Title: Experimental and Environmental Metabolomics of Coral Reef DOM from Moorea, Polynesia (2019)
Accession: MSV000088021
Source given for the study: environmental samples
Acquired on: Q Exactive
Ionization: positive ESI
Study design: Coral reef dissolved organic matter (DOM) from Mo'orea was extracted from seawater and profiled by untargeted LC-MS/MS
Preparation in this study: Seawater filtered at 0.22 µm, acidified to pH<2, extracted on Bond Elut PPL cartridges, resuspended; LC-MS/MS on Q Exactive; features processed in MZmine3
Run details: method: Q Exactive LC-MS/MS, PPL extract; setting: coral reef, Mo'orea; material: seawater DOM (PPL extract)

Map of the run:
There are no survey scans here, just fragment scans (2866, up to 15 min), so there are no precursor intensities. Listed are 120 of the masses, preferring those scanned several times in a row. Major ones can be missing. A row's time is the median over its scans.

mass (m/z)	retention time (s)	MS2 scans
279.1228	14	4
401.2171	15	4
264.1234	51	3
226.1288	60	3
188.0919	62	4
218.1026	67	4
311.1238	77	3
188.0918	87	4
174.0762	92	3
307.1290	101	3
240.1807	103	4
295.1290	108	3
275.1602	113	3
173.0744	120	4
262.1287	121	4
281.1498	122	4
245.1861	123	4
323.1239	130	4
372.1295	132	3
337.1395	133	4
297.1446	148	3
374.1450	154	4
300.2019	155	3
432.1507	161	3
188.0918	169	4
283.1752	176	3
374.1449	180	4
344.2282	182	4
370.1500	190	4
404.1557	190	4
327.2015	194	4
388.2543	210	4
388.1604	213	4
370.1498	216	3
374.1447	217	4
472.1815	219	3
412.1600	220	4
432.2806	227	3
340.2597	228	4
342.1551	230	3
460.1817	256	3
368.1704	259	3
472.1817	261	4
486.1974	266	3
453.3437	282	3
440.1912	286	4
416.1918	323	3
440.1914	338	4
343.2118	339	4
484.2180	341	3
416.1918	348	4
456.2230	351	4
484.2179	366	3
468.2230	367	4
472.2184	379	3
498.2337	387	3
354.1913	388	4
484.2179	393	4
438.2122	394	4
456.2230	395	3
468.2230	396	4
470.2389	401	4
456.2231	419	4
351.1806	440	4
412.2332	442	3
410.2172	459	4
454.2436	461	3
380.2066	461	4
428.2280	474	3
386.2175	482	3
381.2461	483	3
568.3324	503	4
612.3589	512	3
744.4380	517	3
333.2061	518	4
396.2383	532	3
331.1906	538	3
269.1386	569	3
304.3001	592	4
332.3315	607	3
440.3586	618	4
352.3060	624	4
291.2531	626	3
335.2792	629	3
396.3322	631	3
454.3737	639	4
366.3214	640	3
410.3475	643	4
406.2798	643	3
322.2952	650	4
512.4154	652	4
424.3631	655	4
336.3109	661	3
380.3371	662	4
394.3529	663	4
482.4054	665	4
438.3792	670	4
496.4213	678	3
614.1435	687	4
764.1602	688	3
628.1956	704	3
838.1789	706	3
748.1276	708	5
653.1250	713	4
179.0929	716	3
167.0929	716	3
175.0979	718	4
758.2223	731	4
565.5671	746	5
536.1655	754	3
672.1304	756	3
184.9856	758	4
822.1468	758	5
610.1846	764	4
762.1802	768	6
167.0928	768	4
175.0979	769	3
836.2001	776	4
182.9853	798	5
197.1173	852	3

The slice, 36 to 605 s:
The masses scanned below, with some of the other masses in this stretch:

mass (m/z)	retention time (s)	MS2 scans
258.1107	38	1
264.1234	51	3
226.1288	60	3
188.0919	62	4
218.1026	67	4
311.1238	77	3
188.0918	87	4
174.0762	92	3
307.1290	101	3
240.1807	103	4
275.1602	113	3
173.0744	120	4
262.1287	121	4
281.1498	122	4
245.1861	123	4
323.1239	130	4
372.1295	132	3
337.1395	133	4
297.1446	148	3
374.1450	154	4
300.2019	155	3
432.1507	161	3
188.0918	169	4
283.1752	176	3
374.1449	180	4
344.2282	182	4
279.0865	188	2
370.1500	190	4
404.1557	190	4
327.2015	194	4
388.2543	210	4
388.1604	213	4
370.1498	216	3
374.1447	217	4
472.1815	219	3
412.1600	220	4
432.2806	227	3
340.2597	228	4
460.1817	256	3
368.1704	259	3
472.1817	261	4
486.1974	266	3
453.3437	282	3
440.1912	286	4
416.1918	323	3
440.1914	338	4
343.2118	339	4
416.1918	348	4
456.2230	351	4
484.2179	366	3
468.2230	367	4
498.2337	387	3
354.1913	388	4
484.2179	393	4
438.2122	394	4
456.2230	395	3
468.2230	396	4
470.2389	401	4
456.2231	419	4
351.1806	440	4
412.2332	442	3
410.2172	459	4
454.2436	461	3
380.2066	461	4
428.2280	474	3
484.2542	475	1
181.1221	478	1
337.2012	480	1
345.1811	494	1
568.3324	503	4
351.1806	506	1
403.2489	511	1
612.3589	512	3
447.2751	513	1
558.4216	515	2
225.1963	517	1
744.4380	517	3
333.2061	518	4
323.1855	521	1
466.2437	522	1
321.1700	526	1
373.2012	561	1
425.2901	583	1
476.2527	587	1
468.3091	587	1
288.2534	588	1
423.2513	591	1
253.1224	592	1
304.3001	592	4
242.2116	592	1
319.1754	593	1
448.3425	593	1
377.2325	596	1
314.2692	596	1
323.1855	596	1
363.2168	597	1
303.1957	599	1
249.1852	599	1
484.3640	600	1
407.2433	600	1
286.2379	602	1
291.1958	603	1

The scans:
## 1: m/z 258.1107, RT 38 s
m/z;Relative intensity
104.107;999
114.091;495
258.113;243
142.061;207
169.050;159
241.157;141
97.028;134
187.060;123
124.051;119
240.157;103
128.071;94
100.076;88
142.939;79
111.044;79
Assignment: Composition C8H21NO6P+; not identified further. Confidence 0.99.
Peak formulas, by exact mass: 258.113 C8H21NO6P+ (precursor); 128.071 C6H10NO2+; 114.091 C6H12NO+; 111.044 C6H7O2+; 104.107 C5H14NO+; 100.076 C5H10NO+; 97.028 C5H5O2+

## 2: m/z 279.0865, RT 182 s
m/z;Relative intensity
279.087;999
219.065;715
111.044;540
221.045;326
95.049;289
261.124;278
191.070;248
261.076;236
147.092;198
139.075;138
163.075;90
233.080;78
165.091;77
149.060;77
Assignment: Tentative composition C14H15O6+. Confidence 0.75.
Peak formulas, by exact mass: 279.087 C14H15O6+ (precursor); 261.076 C14H13O5+ (loss of H2O); 221.045 C11H9O5+ (loss of C3H6O); 219.065 C12H11O4+ (loss of C2H4O2); 191.070 C11H11O3+ (loss of C3H4O3); 165.091 C10H13O2+; 163.075 C10H11O2+; 149.060 C9H9O2+; 139.075 C8H11O2+; 111.044 C6H7O2+; 95.049 C6H7O+

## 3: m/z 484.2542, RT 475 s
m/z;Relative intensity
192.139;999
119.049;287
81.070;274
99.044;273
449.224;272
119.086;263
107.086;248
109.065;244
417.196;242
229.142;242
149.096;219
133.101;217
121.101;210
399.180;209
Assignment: Composition C24H38NO9+; not identified further. Confidence 0.97.
Peak formulas, by exact mass: 399.180 C23H27O6+; 192.139 C12H18NO+; 149.096 C10H13O+; 133.101 C10H13+; 121.101 C9H13+; 119.086 C9H11+; 119.049 C8H7O+; 109.065 C7H9O+; 107.086 C8H11+; 99.044 C5H7O2+; 81.070 C6H9+

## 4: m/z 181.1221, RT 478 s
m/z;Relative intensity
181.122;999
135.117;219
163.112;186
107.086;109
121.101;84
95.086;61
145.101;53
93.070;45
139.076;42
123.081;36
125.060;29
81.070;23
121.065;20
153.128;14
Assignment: Dihydroactinidiolide, C11H16O2, [M+H]+, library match (level 2). SMILES CC1(C)CCCC2(C)OC(=O)C=C12. (Benzofurans).
Peak formulas, by exact mass: 181.122 C11H17O2+ (precursor); 163.112 C11H15O+ (loss of H2O); 153.128 C10H17O+ (loss of CO); 145.101 C11H13+ (loss of 2 H2O); 139.076 C8H11O2+ (loss of C3H6); 135.117 C10H15+ (loss of CH2O2); 125.060 C7H9O2+ (loss of C4H8); 123.081 C8H11O+ (loss of C3H6O); 121.101 C9H13+ (loss of C2H4O2); 121.065 C8H9O+ (loss of C3H8O); 107.086 C8H11+ (loss of C3H6O2); 95.086 C7H11+ (loss of C4H6O2); 93.070 C7H9+ (loss of C4H8O2); 81.070 C6H9+

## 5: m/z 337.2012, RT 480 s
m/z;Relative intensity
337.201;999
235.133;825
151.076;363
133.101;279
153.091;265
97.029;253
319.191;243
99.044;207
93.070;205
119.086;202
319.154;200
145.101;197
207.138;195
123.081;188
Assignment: Tentative composition C19H29O5+. Confidence 0.84.
Peak formulas, by exact mass: 337.201 C19H29O5+ (precursor); 319.191 C19H27O4+ (loss of H2O); 235.133 C14H19O3+; 207.138 C13H19O2+; 153.091 C9H13O2+; 151.076 C9H11O2+; 145.101 C11H13+; 133.101 C10H13+; 123.081 C8H11O+; 119.086 C9H11+; 99.044 C5H7O2+; 97.029 C5H5O2+; 93.070 C7H9+

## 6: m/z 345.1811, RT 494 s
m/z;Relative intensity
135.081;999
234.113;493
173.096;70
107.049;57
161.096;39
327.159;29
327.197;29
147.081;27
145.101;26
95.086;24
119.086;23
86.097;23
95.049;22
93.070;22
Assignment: Composition C19H25N2O4+; not identified further. Confidence 0.97.
Peak formulas, by exact mass: 234.113 C13H16NO3+; 173.096 C12H13O+; 135.081 C9H11O+; 107.049 C7H7O+

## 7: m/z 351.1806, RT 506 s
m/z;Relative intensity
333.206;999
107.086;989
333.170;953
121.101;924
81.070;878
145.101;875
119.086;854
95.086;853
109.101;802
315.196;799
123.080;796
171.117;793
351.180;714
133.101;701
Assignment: Likely formula C19H26O6 ([M+H]+, ion C19H27O6+). Confidence 0.90.
Peak formulas, by exact mass: 351.180 C19H27O6+ (precursor); 333.170 C19H25O5+ (loss of H2O); 171.117 C13H15+; 145.101 C11H13+; 133.101 C10H13+; 123.080 C8H11O+; 121.101 C9H13+; 119.086 C9H11+; 109.101 C8H13+; 107.086 C8H11+; 95.086 C7H11+; 81.070 C6H9+

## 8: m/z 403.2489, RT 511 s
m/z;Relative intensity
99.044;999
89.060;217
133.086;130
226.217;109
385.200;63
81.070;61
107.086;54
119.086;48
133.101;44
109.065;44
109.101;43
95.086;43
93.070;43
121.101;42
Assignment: Tentative formulas, best first: C24H35O5+, score 0.57. Under C24H35O5+: peaks explained: 133.101 C10H13+, 121.101 C9H13+, 119.086 C9H11+, 109.101 C8H13+, 109.065 C7H9O+, 107.086 C8H11+, 99.044 C5H7O2+, 95.086 C7H11+, 93.070 C7H9+, 81.070 C6H9+. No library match.

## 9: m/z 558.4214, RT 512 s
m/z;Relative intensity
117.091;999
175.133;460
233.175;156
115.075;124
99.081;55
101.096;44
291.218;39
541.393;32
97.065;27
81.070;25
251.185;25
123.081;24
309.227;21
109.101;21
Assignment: Tentatively PPG (9), CC(O)COC(C)COC(C)COC(C)COC(C)COC(C)COC(C)COC(C)COC(C)CO (C27H56O10, [M+NH4]+). Confidence 0.66. Class: Organooxygen compounds.
Candidates for C27H56O10 [M+NH4]+, with the chance of each: PPG (9), CC(O)COC(C)COC(C)COC(C)COC(C)COC(C)COC(C)COC(C)COC(C)CO 0.66; something else 0.34
Peak formulas, by exact mass: 233.175 C12H25O4+; 175.133 C9H19O3+; 117.091 C6H13O2+; 115.075 C6H11O2+; 101.096 C6H13O+; 99.081 C6H11O+

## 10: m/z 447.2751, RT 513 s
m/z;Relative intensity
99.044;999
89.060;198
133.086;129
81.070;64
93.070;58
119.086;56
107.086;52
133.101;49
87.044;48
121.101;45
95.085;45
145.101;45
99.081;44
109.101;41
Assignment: Tentative formulas, best first: C26H39O6+, score 0.80. If right, neutral C26H38O6, [M+H]+. Under C26H39O6+: fragments: 145.101 C11H13+, 133.101 C10H13+, 121.101 C9H13+, 119.086 C9H11+, 109.101 C8H13+, 107.086 C8H11+, 99.081 C6H11O+, 99.044 C5H7O2+, 95.085 C7H11+, 93.070 C7H9+, 87.044 C4H7O2+, 81.070 C6H9+. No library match.

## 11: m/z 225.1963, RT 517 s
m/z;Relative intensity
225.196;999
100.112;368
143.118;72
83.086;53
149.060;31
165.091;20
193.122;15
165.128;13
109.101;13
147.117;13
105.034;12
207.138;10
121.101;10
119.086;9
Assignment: [M+H]+ of C13H24N2O, probably Dicyclohexylurea, O=C(NC1CCCCC1)NC1CCCCC1. Confidence 0.71. Class: Organic carbonic acids and derivatives.
Candidates for C13H24N2O [M+H]+, with the chance of each: Dicyclohexylurea, O=C(NC1CCCCC1)NC1CCCCC1 0.71; something else 0.29
Peak formulas, by exact mass: 225.196 C13H25N2O+ (precursor); 143.118 C7H15N2O+ (piece *NC(=O)NC1CCCCC1); 100.112 C6H14N+ (piece *NC1CCCCC1); 83.086 C6H11+ (piece *C1CCCCC1)

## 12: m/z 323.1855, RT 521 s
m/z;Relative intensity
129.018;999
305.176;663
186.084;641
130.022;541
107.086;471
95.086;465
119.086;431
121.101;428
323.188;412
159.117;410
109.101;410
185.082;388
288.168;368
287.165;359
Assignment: Likely formula C18H26O5 ([M+H]+, ion C18H27O5+). Confidence 0.85.
Peak formulas, by exact mass: 323.188 C18H27O5+ (precursor); 305.176 C18H25O4+ (loss of H2O); 287.165 C18H23O3+ (loss of 2 H2O); 185.082 C9H13O4+; 159.117 C12H15+; 129.018 C5H5O4+; 121.101 C9H13+; 119.086 C9H11+; 109.101 C8H13+; 107.086 C8H11+; 95.086 C7H11+

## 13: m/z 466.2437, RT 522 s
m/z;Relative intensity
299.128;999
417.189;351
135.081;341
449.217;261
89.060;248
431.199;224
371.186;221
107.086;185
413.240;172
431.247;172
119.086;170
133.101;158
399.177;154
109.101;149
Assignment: Likely formula C24H32O8 ([M+NH4]+, ion C24H36NO8+). Confidence 0.95.
Peak formulas, by exact mass: 449.217 C24H33O8+ (loss of NH3); 417.189 C23H29O7+; 413.240 C21H35NO7+•; 371.186 C22H27O5+; 135.081 C9H11O+; 133.101 C10H13+; 119.086 C9H11+; 109.101 C8H13+; 107.086 C8H11+; 89.060 C4H9O2+

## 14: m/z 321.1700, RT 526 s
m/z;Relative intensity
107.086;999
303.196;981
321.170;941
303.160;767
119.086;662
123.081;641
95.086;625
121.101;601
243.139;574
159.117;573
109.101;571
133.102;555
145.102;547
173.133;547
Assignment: Likely formula C18H24O5 ([M+H]+, ion C18H25O5+). Confidence 0.80.
Peak formulas, by exact mass: 321.170 C18H25O5+ (precursor); 303.160 C18H23O4+ (loss of H2O); 243.139 C16H19O2+ (loss of C2H6O3); 173.133 C13H17+; 159.117 C12H15+; 145.102 C11H13+; 133.102 C10H13+; 123.081 C8H11O+; 121.101 C9H13+; 119.086 C9H11+; 109.101 C8H13+; 107.086 C8H11+; 95.086 C7H11+

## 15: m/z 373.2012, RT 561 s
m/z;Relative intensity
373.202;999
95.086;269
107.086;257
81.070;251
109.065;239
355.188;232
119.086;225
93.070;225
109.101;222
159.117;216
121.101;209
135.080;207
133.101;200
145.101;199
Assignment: Composition C22H29O5+; not identified further. Confidence 0.99.
Peak formulas, by exact mass: 373.202 C22H29O5+ (precursor); 159.117 C12H15+; 145.101 C11H13+; 135.080 C9H11O+; 133.101 C10H13+; 121.101 C9H13+; 119.086 C9H11+; 109.101 C8H13+; 109.065 C7H9O+; 107.086 C8H11+; 95.086 C7H11+; 93.070 C7H9+; 81.070 C6H9+

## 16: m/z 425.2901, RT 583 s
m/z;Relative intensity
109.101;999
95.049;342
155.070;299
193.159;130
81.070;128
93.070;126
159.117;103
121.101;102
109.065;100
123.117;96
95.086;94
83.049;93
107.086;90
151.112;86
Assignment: Composition C24H41O6+; not identified further. Confidence 1.00.
Peak formulas, by exact mass: 193.159 C13H21O+; 159.117 C12H15+; 155.070 C8H11O3+; 151.112 C10H15O+; 123.117 C9H15+; 121.101 C9H13+; 109.101 C8H13+; 109.065 C7H9O+; 107.086 C8H11+; 95.086 C7H11+; 95.049 C6H7O+; 93.070 C7H9+; 83.049 C5H7O+; 81.070 C6H9+

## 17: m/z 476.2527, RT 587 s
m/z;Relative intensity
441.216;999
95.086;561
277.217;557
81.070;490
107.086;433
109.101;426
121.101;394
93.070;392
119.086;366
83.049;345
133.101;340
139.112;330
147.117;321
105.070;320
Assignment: Neutral losses: H2O + NH3 to 441.216. By mass alone: 147.117 C11H15+, 139.112 C9H15O+, 133.101 C10H13+, 121.101 C9H13+, 119.086 C9H11+, 109.101 C8H13+, 107.086 C8H11+, 105.070 C8H9+, 95.086 C7H11+, 93.070 C7H9+, 83.049 C5H7O+, 81.070 C6H9+. No formula scored well. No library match.

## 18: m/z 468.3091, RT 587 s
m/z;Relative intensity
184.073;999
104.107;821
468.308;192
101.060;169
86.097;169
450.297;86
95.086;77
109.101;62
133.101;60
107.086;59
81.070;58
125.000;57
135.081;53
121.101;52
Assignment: LPC 14:0, C22H46NO7P, [M+H]+; lysophosphatidylcholine by its class-specific fragments.
Peak formulas, by exact mass: 468.308 C22H47NO7P+ (precursor); 450.297 C22H45NO6P+ (loss of H2O); 184.073 C5H15NO4P+; 135.081 C9H11O+; 133.101 C10H13+; 125.000 C2H6O4P+; 121.101 C9H13+; 109.101 C8H13+; 107.086 C8H11+; 104.107 C5H14NO+; 101.060 C5H9O2+; 95.086 C7H11+; 86.097 C5H12N+; 81.070 C6H9+

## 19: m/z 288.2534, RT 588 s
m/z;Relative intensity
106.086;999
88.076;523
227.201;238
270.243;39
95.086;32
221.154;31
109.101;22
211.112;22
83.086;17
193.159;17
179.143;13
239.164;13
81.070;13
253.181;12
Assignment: C16H33NO3, seen as [M+H]+. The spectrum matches Lauryl diethanolamide, CCCCCCCCCCCC(=O)N(CCO)CCO (MSI level 2). Chain, branch and double-bond positions are not determined. Belongs to Fatty Acyls.
Peak formulas, by exact mass: 270.243 C16H32NO2+ (loss of H2O); 227.201 C14H27O2+ (loss of C2H7NO); 109.101 C8H13+; 106.086 C4H12NO2+; 95.086 C7H11+; 88.076 C4H10NO+; 83.086 C6H11+; 81.070 C6H9+

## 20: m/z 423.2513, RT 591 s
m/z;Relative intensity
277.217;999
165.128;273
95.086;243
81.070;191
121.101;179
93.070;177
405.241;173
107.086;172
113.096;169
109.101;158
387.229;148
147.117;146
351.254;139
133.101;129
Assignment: Neutral losses: H2O to 405.241, 2 H2O to 387.229. Tentative formulas, best first: C20H40O7P+, score 0.83; C25H36NaO4+, score 0.10. If right, neutral C20H39O7P, [M+H]+. Under C20H40O7P+: fragments: 405.241 C20H38O6P+, 387.229 C20H36O5P+, 277.217 C18H29O2+, 165.128 C11H17O+, 147.117 C11H15+, 133.101 C10H13+, 121.101 C9H13+, 113.096 C7H13O+, 109.101 C8H13+, 107.086 C8H11+, 95.086 C7H11+, 93.070 C7H9+, 81.070 C6H9+. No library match.

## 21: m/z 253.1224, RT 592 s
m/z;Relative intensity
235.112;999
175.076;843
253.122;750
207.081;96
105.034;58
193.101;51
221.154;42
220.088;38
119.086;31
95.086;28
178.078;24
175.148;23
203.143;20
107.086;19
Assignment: Likely formula C17H16O2 ([M+H]+, ion C17H17O2+). Confidence 0.98.
Peak formulas, by exact mass: 253.122 C17H17O2+ (precursor); 235.112 C17H15O+ (loss of H2O); 207.081 C15H11O+ (loss of C2H6O); 193.101 C15H13+ (loss of C2H4O2); 175.076 C11H11O2+ (loss of C6H6); 105.034 C7H5O+

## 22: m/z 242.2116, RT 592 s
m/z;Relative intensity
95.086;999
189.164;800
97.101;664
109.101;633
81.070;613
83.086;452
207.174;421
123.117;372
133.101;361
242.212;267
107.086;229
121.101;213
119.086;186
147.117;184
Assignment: Composition C14H28NO2+; not identified further. Confidence 1.00.
Peak formulas, by exact mass: 242.212 C14H28NO2+ (precursor); 207.174 C14H23O+ (loss of H2O + NH3); 189.164 C14H21+ (loss of 2 H2O + NH3); 147.117 C11H15+; 133.101 C10H13+; 123.117 C9H15+; 121.101 C9H13+; 119.086 C9H11+; 109.101 C8H13+; 107.086 C8H11+; 97.101 C7H13+; 95.086 C7H11+; 83.086 C6H11+; 81.070 C6H9+

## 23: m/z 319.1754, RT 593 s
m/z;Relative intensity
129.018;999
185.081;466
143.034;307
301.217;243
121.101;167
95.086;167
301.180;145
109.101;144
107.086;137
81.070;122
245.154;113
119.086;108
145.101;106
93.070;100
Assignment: Likely formula C15H26O7 ([M+H]+, ion C15H27O7+). Confidence 0.91.
Peak formulas, by exact mass: 185.081 C9H13O4+; 145.101 C11H13+; 143.034 C6H7O4+; 129.018 C5H5O4+; 121.101 C9H13+; 119.086 C9H11+; 109.101 C8H13+; 107.086 C8H11+; 95.086 C7H11+; 93.070 C7H9+; 81.070 C6H9+

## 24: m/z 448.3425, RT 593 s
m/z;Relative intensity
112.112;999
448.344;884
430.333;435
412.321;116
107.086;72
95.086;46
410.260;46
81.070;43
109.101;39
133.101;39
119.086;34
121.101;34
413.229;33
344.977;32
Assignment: Composition C27H46NO4+; not identified further. Confidence 1.00. Class: Steroids and steroid derivatives.
Peak formulas, by exact mass: 448.344 C27H46NO4+ (precursor); 430.333 C27H44NO3+ (loss of H2O); 412.321 C27H42NO2+ (loss of 2 H2O); 112.112 C7H14N+; 107.086 C8H11+; 95.086 C7H11+; 81.070 C6H9+

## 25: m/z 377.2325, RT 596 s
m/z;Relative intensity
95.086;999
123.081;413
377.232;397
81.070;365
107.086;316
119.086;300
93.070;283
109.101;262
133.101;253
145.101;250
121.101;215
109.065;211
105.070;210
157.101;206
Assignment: Composition C22H33O5+; not identified further. Confidence 1.00.
Peak formulas, by exact mass: 377.232 C22H33O5+ (precursor); 157.101 C12H13+; 145.101 C11H13+; 133.101 C10H13+; 123.081 C8H11O+; 121.101 C9H13+; 119.086 C9H11+; 109.101 C8H13+; 109.065 C7H9O+; 107.086 C8H11+; 105.070 C8H9+; 95.086 C7H11+; 93.070 C7H9+; 81.070 C6H9+

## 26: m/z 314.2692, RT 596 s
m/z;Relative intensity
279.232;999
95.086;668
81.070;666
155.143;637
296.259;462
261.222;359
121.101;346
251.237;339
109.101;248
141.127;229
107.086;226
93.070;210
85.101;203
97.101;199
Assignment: Composition C18H36NO3+; not identified further. Confidence 1.00.
Peak formulas, by exact mass: 296.259 C18H34NO2+ (loss of H2O); 279.232 C18H31O2+ (loss of H2O + NH3); 261.222 C18H29O+ (loss of 2 H2O + NH3); 251.237 C17H31O+ (loss of CH5NO2); 155.143 C10H19O+; 141.127 C9H17O+; 121.101 C9H13+; 109.101 C8H13+; 107.086 C8H11+; 97.101 C7H13+; 95.086 C7H11+; 93.070 C7H9+; 85.101 C6H13+; 81.070 C6H9+

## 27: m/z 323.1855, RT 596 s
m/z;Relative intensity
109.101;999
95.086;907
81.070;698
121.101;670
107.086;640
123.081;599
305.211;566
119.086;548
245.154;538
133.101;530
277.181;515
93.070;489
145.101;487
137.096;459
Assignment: Composition C18H27O5+; not identified further. Confidence 0.94.
Peak formulas, by exact mass: 277.181 C17H25O3+ (loss of CH2O2); 245.154 C16H21O2+ (loss of C2H6O3); 145.101 C11H13+; 137.096 C9H13O+; 133.101 C10H13+; 123.081 C8H11O+; 121.101 C9H13+; 119.086 C9H11+; 109.101 C8H13+; 107.086 C8H11+; 95.086 C7H11+; 93.070 C7H9+; 81.070 C6H9+

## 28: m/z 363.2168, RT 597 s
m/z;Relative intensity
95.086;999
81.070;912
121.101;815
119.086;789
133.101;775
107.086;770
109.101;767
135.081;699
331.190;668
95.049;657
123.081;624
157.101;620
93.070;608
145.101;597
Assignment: Composition C21H31O5+; not identified further. Confidence 1.00.
Peak formulas, by exact mass: 331.190 C20H27O4+ (loss of CH4O); 157.101 C12H13+; 145.101 C11H13+; 135.081 C9H11O+; 133.101 C10H13+; 123.081 C8H11O+; 121.101 C9H13+; 119.086 C9H11+; 109.101 C8H13+; 107.086 C8H11+; 95.086 C7H11+; 95.049 C6H7O+; 93.070 C7H9+; 81.070 C6H9+

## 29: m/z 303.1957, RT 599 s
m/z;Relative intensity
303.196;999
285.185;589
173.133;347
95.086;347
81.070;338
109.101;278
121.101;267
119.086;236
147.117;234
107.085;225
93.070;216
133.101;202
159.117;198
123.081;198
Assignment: Composition C19H27O3+; not identified further. Confidence 0.99.
Peak formulas, by exact mass: 303.196 C19H27O3+ (precursor); 285.185 C19H25O2+ (loss of H2O); 173.133 C13H17+; 159.117 C12H15+; 147.117 C11H15+; 133.101 C10H13+; 123.081 C8H11O+; 121.101 C9H13+; 119.086 C9H11+; 109.101 C8H13+; 107.085 C8H11+; 95.086 C7H11+; 93.070 C7H9+; 81.070 C6H9+

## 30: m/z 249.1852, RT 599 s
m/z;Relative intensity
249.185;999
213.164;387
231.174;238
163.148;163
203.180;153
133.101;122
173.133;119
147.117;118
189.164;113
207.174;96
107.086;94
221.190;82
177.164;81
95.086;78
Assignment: Likely formula C16H24O2 ([M+H]+, ion C16H25O2+). Confidence 0.77.
Peak formulas, by exact mass: 249.185 C16H25O2+ (precursor); 231.174 C16H23O+ (loss of H2O); 221.190 C15H25O+ (loss of CO); 213.164 C16H21+ (loss of 2 H2O); 207.174 C14H23O+ (loss of C2H2O); 203.180 C15H23+ (loss of CH2O2); 189.164 C14H21+ (loss of C2H4O2); 177.164 C13H21+ (loss of C3H4O2); 173.133 C13H17+ (loss of C3H8O2); 163.148 C12H19+ (loss of C4H6O2); 147.117 C11H15+; 133.101 C10H13+; 107.086 C8H11+; 95.086 C7H11+

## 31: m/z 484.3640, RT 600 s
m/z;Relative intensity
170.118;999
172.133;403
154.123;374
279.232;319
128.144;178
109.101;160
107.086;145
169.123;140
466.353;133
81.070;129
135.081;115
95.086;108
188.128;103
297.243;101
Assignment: Likely formula C27H49NO6 ([M+H]+, ion C27H50NO6+). Confidence 0.87.
Peak formulas, by exact mass: 466.353 C27H48NO5+ (loss of H2O); 297.243 C18H33O3+; 279.232 C18H31O2+; 188.128 C9H18NO3+; 172.133 C9H18NO2+; 170.118 C9H16NO2+; 169.123 C10H17O2+; 154.123 C9H16NO+; 135.081 C9H11O+; 128.144 C8H18N+; 109.101 C8H13+; 107.086 C8H11+; 95.086 C7H11+; 81.070 C6H9+

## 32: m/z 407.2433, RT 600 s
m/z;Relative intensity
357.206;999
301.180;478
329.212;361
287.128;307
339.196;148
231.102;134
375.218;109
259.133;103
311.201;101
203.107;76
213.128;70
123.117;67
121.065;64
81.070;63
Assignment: Likely formula C23H34O6 ([M+H]+, ion C23H35O6+). Confidence 0.90.
Peak formulas, by exact mass: 375.218 C22H31O5+ (loss of CH4O); 357.206 C22H29O4+; 339.196 C22H27O3+; 329.212 C21H29O3+ (loss of C2H6O3); 311.201 C21H27O2+; 301.180 C19H25O3+; 259.133 C16H19O3+; 231.102 C14H15O3+; 213.128 C15H17O+; 203.107 C13H15O2+; 123.117 C9H15+; 121.065 C8H9O+; 81.070 C6H9+

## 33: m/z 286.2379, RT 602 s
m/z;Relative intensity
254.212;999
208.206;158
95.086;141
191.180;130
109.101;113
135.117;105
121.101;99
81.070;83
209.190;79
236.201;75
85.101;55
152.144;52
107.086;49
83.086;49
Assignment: Composition C16H32NO3+; not identified further. Confidence 1.00.
Peak formulas, by exact mass: 254.212 C15H28NO2+ (loss of CH4O); 236.201 C15H26NO+; 209.190 C14H25O+ (loss of C2H7NO2); 208.206 C14H26N+ (loss of C2H6O3); 191.180 C14H23+; 152.144 C10H18N+; 135.117 C10H15+; 121.101 C9H13+; 109.101 C8H13+; 107.086 C8H11+; 95.086 C7H11+; 85.101 C6H13+; 83.086 C6H11+; 81.070 C6H9+

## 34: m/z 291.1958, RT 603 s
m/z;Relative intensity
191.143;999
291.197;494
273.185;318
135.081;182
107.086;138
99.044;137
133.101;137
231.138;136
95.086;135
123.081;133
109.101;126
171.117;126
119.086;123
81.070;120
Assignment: Composition C18H27O3+; not identified further. Confidence 1.00.
Peak formulas, by exact mass: 291.197 C18H27O3+ (precursor); 273.185 C18H25O2+ (loss of H2O); 231.138 C15H19O2+ (loss of C3H8O); 191.143 C13H19O+; 171.117 C13H15+; 135.081 C9H11O+; 133.101 C10H13+; 123.081 C8H11O+; 119.086 C9H11+; 109.101 C8H13+; 107.086 C8H11+; 99.044 C5H7O2+; 95.086 C7H11+; 81.070 C6H9+

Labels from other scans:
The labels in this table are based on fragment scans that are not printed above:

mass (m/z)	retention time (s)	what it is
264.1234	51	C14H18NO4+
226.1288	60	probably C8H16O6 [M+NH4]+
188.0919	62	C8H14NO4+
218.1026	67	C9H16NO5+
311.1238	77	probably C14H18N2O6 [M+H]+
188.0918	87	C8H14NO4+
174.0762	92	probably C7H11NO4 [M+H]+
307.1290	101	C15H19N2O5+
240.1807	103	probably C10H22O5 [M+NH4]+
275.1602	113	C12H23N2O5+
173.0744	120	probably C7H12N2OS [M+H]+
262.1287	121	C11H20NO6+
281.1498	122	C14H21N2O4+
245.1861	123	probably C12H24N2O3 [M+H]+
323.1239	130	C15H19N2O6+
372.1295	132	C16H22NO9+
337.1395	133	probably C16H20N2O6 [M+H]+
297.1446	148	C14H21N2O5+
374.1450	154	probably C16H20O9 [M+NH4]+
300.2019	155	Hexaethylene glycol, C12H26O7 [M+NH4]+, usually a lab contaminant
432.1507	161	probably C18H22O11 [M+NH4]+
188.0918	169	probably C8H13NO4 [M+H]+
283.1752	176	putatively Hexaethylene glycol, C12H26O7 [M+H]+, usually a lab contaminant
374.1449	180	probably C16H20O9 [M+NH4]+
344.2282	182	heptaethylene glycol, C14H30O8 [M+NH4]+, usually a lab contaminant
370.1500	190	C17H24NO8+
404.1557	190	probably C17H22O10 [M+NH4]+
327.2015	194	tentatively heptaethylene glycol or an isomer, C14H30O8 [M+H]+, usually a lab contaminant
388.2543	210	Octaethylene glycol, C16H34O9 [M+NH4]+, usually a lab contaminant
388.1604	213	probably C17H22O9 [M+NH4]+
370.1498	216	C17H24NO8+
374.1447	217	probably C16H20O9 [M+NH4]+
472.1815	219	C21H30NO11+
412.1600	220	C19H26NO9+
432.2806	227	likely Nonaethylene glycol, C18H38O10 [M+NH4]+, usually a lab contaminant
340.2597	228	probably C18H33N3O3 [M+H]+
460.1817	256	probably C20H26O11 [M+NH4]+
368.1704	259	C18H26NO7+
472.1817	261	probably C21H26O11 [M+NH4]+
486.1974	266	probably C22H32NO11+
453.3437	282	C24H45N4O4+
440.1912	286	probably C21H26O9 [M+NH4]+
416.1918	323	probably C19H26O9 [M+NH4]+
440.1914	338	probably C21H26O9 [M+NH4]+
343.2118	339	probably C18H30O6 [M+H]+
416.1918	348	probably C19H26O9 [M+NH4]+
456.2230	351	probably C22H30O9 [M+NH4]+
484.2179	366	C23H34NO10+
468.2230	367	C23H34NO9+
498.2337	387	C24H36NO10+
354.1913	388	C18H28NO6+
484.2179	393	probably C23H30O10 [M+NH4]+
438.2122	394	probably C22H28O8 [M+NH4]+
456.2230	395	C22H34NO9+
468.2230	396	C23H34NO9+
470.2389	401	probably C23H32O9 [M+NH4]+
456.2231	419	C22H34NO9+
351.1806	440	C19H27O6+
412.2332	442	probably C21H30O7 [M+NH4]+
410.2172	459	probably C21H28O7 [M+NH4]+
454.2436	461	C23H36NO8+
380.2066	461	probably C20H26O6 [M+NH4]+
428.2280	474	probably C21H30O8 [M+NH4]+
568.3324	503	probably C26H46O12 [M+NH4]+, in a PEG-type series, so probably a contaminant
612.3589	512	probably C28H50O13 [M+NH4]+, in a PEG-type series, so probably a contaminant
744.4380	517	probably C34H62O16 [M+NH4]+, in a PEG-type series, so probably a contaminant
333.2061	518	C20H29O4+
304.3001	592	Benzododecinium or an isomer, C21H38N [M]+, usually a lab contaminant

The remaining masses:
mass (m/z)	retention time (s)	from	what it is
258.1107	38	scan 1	C8H21NO6P+
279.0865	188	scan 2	tentatively C14H15O6+
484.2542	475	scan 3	C24H38NO9+
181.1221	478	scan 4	putatively Dihydroactinidiolide, C11H16O2 [M+H]+
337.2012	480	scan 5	tentatively C19H29O5+
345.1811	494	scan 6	C19H25N2O4+
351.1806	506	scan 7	probably C19H26O6 [M+H]+
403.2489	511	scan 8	no label
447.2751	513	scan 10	no label
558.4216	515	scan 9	tentatively PPG (9), C27H56O10 [M+NH4]+, usually a lab contaminant
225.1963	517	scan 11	likely Dicyclohexylurea, C13H24N2O [M+H]+, usually a lab contaminant
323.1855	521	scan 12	probably C18H26O5 [M+H]+
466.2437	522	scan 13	probably C24H32O8 [M+NH4]+
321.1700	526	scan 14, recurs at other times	probably C18H24O5 [M+H]+ (perhaps background, or a peak's tail)
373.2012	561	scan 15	C22H29O5+
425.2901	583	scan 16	C24H41O6+
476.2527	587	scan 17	no label
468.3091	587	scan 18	LPC 14:0, C22H46NO7P [M+H]+
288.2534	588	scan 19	putatively Lauryl diethanolamide or an isomer, C16H33NO3 [M+H]+, usually a lab contaminant
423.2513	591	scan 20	no label
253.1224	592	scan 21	probably C17H16O2 [M+H]+
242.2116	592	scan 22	C14H28NO2+
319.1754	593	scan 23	probably C15H26O7 [M+H]+
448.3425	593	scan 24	C27H46NO4+
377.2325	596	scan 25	C22H33O5+
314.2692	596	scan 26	C18H36NO3+
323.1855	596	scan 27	C18H27O5+
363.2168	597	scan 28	C21H31O5+
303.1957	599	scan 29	C19H27O3+
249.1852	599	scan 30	probably C16H24O2 [M+H]+
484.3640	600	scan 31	probably C27H49NO6 [M+H]+
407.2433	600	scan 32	probably C23H34O6 [M+H]+
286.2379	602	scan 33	C16H32NO3+
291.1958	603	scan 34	C18H27O3+